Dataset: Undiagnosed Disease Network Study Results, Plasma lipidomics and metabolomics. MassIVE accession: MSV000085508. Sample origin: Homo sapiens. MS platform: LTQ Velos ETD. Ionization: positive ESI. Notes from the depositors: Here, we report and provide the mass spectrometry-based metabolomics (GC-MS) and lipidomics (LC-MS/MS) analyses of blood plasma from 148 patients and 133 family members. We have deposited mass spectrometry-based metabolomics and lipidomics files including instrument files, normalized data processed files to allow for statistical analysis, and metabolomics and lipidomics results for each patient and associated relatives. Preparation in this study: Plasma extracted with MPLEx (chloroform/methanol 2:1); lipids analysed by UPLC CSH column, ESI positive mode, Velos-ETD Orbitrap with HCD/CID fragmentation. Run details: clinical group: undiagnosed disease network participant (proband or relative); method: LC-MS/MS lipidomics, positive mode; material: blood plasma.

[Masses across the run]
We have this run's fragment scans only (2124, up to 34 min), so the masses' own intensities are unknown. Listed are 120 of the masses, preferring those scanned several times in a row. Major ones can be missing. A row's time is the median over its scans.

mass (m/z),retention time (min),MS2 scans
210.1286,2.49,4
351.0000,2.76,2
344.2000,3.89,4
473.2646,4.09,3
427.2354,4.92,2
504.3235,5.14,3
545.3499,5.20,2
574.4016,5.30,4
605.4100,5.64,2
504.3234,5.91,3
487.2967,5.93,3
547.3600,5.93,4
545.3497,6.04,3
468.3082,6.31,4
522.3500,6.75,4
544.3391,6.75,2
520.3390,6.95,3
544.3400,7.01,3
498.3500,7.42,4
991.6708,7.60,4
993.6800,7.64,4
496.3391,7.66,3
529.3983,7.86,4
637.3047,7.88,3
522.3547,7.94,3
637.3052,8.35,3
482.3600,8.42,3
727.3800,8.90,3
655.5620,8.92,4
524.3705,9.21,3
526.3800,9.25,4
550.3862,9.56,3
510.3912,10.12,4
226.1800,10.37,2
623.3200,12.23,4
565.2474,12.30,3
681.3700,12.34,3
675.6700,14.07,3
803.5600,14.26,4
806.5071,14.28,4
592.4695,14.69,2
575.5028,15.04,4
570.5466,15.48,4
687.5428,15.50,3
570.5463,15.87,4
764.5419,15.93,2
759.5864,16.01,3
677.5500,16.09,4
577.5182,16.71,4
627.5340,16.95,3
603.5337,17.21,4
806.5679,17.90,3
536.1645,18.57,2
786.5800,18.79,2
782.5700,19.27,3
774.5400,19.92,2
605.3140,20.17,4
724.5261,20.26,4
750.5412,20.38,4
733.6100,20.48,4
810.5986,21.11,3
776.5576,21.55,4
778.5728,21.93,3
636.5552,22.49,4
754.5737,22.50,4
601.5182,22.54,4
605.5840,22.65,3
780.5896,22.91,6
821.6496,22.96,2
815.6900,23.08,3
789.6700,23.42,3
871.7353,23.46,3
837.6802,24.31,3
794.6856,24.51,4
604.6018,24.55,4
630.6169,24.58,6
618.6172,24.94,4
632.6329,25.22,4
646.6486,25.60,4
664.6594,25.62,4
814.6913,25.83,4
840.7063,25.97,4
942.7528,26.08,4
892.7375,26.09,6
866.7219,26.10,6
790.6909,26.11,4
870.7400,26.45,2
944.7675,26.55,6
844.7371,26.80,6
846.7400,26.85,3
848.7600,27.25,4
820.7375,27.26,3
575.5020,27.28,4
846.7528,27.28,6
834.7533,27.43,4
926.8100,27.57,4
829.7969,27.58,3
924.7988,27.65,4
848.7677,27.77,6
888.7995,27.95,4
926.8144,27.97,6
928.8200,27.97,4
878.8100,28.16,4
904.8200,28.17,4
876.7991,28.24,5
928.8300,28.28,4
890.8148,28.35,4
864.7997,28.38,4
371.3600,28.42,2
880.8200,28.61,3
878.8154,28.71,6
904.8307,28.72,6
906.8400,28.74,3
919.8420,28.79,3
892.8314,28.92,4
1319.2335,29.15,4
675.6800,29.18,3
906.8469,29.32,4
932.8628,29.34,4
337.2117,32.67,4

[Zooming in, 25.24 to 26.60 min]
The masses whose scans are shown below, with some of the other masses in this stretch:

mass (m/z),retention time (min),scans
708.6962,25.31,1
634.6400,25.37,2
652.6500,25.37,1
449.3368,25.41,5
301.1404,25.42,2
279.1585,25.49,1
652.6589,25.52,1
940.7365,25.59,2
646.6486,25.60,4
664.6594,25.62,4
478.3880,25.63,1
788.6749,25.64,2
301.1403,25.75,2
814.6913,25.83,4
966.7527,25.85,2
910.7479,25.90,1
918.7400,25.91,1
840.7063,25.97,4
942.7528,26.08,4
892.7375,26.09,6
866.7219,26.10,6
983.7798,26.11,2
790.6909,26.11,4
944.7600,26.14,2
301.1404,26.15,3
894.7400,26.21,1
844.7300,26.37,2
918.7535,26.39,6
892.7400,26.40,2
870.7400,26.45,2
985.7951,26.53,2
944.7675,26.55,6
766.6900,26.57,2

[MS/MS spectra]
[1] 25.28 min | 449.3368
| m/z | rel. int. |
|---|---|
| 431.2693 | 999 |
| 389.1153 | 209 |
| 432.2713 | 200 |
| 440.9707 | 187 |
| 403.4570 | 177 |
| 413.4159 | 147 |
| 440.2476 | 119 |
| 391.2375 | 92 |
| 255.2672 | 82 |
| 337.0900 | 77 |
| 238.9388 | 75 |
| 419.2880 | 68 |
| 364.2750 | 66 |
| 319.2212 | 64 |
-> Tentative composition C26H45N2O4+. This scan alone may not settle the call. Some main peaks are unassigned, so the spectrum may be mixed.

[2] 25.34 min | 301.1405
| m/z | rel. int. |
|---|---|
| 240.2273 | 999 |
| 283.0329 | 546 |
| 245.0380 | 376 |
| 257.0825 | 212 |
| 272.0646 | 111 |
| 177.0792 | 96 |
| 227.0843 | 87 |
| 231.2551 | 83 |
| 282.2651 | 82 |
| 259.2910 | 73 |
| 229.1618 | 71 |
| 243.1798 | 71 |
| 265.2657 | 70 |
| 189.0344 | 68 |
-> Tentative composition C16H22NaO4+. Some main peaks are unassigned, so the spectrum may be mixed.

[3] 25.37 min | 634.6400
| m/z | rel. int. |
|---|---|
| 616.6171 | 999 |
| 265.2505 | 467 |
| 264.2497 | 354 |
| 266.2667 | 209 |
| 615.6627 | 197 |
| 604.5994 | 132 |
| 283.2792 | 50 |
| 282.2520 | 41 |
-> Tentative composition C42H82NO2+. The selected precursor is its M+2 isotope peak.

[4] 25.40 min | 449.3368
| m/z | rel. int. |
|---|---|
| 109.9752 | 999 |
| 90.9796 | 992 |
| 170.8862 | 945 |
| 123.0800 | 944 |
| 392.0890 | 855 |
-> Tentative composition C26H45N2O4+. This scan alone may not settle the call.

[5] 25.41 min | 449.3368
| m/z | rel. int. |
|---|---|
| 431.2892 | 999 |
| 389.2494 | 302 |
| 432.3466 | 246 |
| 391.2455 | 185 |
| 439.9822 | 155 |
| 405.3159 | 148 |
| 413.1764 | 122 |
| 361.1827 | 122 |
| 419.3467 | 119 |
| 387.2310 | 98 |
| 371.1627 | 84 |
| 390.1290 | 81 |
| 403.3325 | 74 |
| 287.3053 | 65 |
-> Tentative composition C26H45N2O4+. This scan alone may not settle the call. Some main peaks are unassigned, so the spectrum may be mixed.

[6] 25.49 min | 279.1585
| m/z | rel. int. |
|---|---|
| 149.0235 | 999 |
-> Ion C16H23O4+, likely [M+H]+ of C16H22O4; structure open. Class: Benzene and substituted derivatives.
Ranked candidates for C16H22O4 [M+H]+:
Dibutyl phthalate, CCCCOC(=O)c1ccccc1C(=O)OCCCC: 27%
Diisobutyl phthalate, CC(C)COC(=O)c1ccccc1C(=O)OCC(C)C: 7%
Octyl hydrogen phthalate, CCCCCCCCOC(=O)c1ccccc1C(=O)O: 6%
something else: 60%
Annotated peaks:
149.0235 = C8H5O3+

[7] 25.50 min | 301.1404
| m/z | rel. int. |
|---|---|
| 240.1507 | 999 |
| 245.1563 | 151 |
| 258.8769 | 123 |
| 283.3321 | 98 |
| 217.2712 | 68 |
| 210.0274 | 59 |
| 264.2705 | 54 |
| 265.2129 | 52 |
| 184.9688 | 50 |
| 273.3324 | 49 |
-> Tentative composition C16H22NaO4+. This scan alone may not settle the call.

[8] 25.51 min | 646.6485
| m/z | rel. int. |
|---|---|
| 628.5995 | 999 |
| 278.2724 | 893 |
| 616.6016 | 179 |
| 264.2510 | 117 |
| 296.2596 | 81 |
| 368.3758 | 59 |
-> Composition C43H84NO2+; not identified further. This scan alone may not settle the call. Some main peaks are unassigned, so the spectrum may be mixed.

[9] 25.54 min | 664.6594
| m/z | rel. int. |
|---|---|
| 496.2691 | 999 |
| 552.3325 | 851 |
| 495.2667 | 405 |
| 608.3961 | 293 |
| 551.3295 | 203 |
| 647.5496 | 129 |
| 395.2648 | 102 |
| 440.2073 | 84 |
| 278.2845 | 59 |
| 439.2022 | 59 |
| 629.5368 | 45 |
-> Tentative composition C43H86NO3+. Some main peaks are unassigned, so the spectrum may be mixed.

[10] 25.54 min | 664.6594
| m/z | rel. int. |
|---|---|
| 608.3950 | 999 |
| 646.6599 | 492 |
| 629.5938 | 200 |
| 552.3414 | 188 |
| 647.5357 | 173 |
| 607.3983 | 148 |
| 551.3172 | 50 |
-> Tentative composition C43H86NO3+. Some main peaks are unassigned, so the spectrum may be mixed.

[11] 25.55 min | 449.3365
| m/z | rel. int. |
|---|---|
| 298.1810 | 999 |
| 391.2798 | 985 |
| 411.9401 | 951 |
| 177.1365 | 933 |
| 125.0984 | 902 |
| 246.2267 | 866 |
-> Tentative composition C26H45N2O4+. This scan alone may not settle the call.

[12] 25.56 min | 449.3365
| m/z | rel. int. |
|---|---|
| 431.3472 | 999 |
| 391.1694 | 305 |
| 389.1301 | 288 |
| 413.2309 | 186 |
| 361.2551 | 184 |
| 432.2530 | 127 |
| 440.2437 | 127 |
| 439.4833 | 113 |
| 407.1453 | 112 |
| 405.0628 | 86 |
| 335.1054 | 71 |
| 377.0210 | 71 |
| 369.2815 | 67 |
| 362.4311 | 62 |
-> Tentative composition C26H45N2O4+. This scan alone may not settle the call. Some main peaks are unassigned, so the spectrum may be mixed.

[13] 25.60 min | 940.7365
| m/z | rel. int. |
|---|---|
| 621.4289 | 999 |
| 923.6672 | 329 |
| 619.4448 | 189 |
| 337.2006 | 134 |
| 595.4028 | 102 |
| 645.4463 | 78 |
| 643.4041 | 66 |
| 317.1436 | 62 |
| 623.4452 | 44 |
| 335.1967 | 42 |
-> Tentative composition C61H98NO6+. This scan alone may not settle the call. Some main peaks are unassigned, so the spectrum may be mixed.

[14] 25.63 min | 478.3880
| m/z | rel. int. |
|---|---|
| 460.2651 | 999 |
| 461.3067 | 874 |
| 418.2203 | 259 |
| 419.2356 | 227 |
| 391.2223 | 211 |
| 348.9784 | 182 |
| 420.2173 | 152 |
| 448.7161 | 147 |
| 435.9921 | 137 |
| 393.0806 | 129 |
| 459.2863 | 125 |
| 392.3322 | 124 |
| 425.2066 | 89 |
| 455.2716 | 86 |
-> Tentative composition C29H52NO4+. Some main peaks are unassigned, so the spectrum may be mixed.

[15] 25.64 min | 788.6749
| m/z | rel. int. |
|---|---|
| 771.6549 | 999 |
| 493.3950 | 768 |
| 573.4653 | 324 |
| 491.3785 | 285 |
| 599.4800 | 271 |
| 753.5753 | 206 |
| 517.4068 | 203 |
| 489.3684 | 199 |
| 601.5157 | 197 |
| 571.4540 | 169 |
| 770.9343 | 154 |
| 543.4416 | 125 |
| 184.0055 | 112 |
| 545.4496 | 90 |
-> Tentative composition C49H90NO6+. Some main peaks are unassigned, so the spectrum may be mixed.

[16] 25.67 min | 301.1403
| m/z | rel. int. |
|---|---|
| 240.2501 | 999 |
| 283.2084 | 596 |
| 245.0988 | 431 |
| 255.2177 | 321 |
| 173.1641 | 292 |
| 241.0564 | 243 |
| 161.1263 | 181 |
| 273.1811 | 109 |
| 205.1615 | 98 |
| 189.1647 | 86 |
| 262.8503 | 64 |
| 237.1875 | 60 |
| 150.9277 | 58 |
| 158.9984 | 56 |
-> Tentative composition C16H22NaO4+. This scan alone may not settle the call. Some main peaks are unassigned, so the spectrum may be mixed.

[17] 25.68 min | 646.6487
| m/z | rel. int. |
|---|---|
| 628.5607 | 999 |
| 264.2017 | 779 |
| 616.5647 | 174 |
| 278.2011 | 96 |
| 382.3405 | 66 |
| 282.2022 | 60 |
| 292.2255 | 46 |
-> Composition C43H84NO2+; not identified further. This scan alone may not settle the call. Some main peaks are unassigned, so the spectrum may be mixed.

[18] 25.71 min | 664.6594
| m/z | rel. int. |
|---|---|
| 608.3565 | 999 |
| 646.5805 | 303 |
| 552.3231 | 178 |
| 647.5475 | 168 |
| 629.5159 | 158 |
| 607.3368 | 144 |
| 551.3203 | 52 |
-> Composition C43H86NO3+; not identified further. This scan alone may not settle the call. Some main peaks are unassigned, so the spectrum may be mixed.

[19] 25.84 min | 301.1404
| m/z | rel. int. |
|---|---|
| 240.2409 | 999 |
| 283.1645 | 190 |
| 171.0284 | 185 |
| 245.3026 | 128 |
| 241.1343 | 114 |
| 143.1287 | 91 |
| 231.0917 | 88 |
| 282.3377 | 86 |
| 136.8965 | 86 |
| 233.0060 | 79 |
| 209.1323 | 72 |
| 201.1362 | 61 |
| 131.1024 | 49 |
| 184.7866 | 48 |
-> Tentative composition C16H22NaO4+. This scan alone may not settle the call. Some main peaks are unassigned, so the spectrum may be mixed.

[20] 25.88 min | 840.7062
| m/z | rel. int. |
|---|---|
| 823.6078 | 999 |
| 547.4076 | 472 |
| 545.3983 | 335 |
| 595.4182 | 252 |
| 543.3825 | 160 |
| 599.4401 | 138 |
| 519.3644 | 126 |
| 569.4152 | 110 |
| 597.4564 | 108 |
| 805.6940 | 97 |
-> Tentative composition C53H94NO6+. This scan alone may not settle the call. Some main peaks are unassigned, so the spectrum may be mixed.

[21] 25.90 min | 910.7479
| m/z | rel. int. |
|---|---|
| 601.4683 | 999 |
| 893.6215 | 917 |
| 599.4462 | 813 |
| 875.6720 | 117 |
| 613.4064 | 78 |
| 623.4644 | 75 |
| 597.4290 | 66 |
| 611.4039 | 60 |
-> Tentative composition C57H100NO7+. This scan alone may not settle the call.

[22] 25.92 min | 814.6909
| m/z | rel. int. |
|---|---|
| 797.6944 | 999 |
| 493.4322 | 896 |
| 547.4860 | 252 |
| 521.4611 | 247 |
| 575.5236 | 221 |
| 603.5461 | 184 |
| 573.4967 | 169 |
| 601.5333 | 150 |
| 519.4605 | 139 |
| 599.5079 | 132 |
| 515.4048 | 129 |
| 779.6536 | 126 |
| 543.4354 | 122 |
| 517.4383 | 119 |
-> Tentative composition C51H92NO6+.

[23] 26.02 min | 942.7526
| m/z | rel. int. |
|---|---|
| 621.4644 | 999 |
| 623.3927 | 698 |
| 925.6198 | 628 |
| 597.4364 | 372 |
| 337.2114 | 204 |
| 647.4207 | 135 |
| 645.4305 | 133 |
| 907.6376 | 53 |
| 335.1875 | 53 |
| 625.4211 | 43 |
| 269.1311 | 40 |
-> Tentative composition C61H100NO6+. Some main peaks are unassigned, so the spectrum may be mixed.

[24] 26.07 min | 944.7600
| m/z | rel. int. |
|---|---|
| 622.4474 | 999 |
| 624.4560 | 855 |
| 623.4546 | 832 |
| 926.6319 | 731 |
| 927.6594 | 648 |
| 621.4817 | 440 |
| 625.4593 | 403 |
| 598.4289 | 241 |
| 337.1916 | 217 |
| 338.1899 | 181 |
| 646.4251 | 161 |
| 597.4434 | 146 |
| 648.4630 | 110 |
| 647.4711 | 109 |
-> Tentative composition C61H100NO6+. The selected precursor is its M+2 isotope peak.

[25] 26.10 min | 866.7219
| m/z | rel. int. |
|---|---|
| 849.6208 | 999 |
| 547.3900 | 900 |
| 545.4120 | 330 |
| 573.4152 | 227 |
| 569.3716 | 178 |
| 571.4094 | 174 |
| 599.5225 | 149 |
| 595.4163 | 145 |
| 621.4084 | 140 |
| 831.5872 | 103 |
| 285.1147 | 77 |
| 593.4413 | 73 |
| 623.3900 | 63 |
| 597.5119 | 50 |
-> Tentative composition C55H96NO6+.

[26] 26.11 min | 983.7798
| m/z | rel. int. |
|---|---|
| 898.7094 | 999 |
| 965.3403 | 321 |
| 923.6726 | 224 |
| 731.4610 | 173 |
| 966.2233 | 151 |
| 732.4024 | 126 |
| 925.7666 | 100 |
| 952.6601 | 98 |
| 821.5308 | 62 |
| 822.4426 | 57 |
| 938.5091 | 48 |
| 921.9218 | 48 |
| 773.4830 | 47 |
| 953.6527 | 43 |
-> Tentative composition C63H103N2O6+. Another ion of the same compound would help confirm this.
Annotated peaks:
925.7666 = C62H101O5+ loss of CH2N2O
898.7094 = C62H92NO3+

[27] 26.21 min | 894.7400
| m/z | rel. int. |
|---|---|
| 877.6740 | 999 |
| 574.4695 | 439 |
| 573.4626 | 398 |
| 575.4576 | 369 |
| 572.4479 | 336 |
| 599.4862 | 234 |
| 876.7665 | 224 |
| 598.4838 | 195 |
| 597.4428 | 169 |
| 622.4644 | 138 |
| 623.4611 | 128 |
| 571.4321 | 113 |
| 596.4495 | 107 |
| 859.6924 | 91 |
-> Tentative composition C57H98NO6+. The selected precursor is its M+2 isotope peak.

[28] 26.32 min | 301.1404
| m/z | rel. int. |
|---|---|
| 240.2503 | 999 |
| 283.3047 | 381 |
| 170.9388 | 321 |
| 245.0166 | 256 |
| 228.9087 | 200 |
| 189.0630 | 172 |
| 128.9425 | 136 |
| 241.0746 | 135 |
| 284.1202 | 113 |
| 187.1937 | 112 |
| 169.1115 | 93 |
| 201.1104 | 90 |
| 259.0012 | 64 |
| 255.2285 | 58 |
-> Tentative composition C16H22NaO4+. This scan alone may not settle the call. Some main peaks are unassigned, so the spectrum may be mixed.

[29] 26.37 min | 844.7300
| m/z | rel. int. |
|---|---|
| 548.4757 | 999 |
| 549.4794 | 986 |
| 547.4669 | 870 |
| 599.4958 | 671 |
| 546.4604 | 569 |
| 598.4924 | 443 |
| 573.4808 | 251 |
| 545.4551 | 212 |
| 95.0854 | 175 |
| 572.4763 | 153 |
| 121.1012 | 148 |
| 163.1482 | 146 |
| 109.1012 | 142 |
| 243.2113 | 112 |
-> Tentative composition C53H96NO6+. The selected precursor is its M+2 isotope peak.

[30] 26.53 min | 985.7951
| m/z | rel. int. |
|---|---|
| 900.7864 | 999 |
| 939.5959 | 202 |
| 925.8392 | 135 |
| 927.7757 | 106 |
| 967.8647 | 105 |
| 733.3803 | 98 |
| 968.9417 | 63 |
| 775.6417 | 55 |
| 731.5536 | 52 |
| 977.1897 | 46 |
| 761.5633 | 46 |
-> Tentative composition C63H105N2O6+. Another ion of the same compound would help confirm this.

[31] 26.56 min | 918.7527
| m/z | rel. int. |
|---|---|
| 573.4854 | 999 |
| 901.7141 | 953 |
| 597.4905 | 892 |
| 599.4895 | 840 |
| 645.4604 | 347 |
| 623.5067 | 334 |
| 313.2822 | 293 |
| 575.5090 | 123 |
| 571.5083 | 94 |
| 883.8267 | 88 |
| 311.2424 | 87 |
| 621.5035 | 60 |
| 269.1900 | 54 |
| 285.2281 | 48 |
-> Composition C59H100NO6+; not identified further. Class: Glycerolipids.
Annotated peaks:
599.4895 = C38H65NO4+•
573.4854 = C37H65O4+
571.5083 = C38H67O3+
269.1900 = C19H25O+

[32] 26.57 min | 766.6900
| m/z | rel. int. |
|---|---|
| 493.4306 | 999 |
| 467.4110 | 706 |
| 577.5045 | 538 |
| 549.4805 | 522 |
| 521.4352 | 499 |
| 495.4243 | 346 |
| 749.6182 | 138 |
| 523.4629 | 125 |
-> Composition C47H92NO6+; not identified further.

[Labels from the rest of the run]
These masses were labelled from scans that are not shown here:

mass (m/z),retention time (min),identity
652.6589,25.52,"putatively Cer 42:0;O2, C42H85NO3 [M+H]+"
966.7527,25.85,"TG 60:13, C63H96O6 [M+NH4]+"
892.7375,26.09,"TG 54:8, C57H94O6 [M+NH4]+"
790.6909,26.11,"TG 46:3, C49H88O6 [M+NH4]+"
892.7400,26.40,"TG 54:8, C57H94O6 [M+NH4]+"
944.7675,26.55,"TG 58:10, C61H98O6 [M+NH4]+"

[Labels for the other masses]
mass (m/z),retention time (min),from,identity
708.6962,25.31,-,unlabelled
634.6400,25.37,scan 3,perhaps an isotope peak of C42H82NO2+
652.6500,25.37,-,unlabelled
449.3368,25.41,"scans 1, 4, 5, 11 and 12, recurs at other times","tentatively C26H45N2O4+ (the spectrum may be mixed) (perhaps background, or a peak's tail)"
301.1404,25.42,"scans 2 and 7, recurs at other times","tentatively C16H22NaO4+ (the spectrum may be mixed) (perhaps background, or a peak's tail)"
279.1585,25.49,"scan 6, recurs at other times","probably C16H22O4 [M+H]+ (perhaps background, or a peak's tail)"
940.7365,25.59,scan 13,tentatively C61H98NO6+ (the spectrum may be mixed)
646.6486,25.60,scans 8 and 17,probably C43H84NO2+ (the spectrum may be mixed)
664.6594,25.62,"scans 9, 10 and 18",tentatively C43H86NO3+ (the spectrum may be mixed)
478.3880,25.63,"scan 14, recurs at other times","tentatively C29H52NO4+ (the spectrum may be mixed) (perhaps background, or a peak's tail)"
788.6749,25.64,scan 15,tentatively C49H90NO6+ (the spectrum may be mixed)
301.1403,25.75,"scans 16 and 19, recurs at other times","tentatively C16H22NaO4+ (the spectrum may be mixed) (perhaps background, or a peak's tail)"
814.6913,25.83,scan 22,tentatively C51H92NO6+
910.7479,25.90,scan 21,tentatively C57H100NO7+
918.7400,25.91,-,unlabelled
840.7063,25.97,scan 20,tentatively C53H94NO6+ (the spectrum may be mixed)
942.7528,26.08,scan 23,tentatively C61H100NO6+ (the spectrum may be mixed)
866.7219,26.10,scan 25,tentatively C55H96NO6+
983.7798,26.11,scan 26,tentatively C63H103N2O6+
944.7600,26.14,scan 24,perhaps an isotope peak of C61H100NO6+
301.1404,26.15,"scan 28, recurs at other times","tentatively C16H22NaO4+ (the spectrum may be mixed) (perhaps background, or a peak's tail)"
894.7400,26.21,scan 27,perhaps an isotope peak of C57H98NO6+
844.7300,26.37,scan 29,perhaps an isotope peak of C53H96NO6+
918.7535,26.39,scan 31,C59H100NO6+
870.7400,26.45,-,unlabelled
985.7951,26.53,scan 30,tentatively C63H105N2O6+
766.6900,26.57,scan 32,probably C47H92NO6+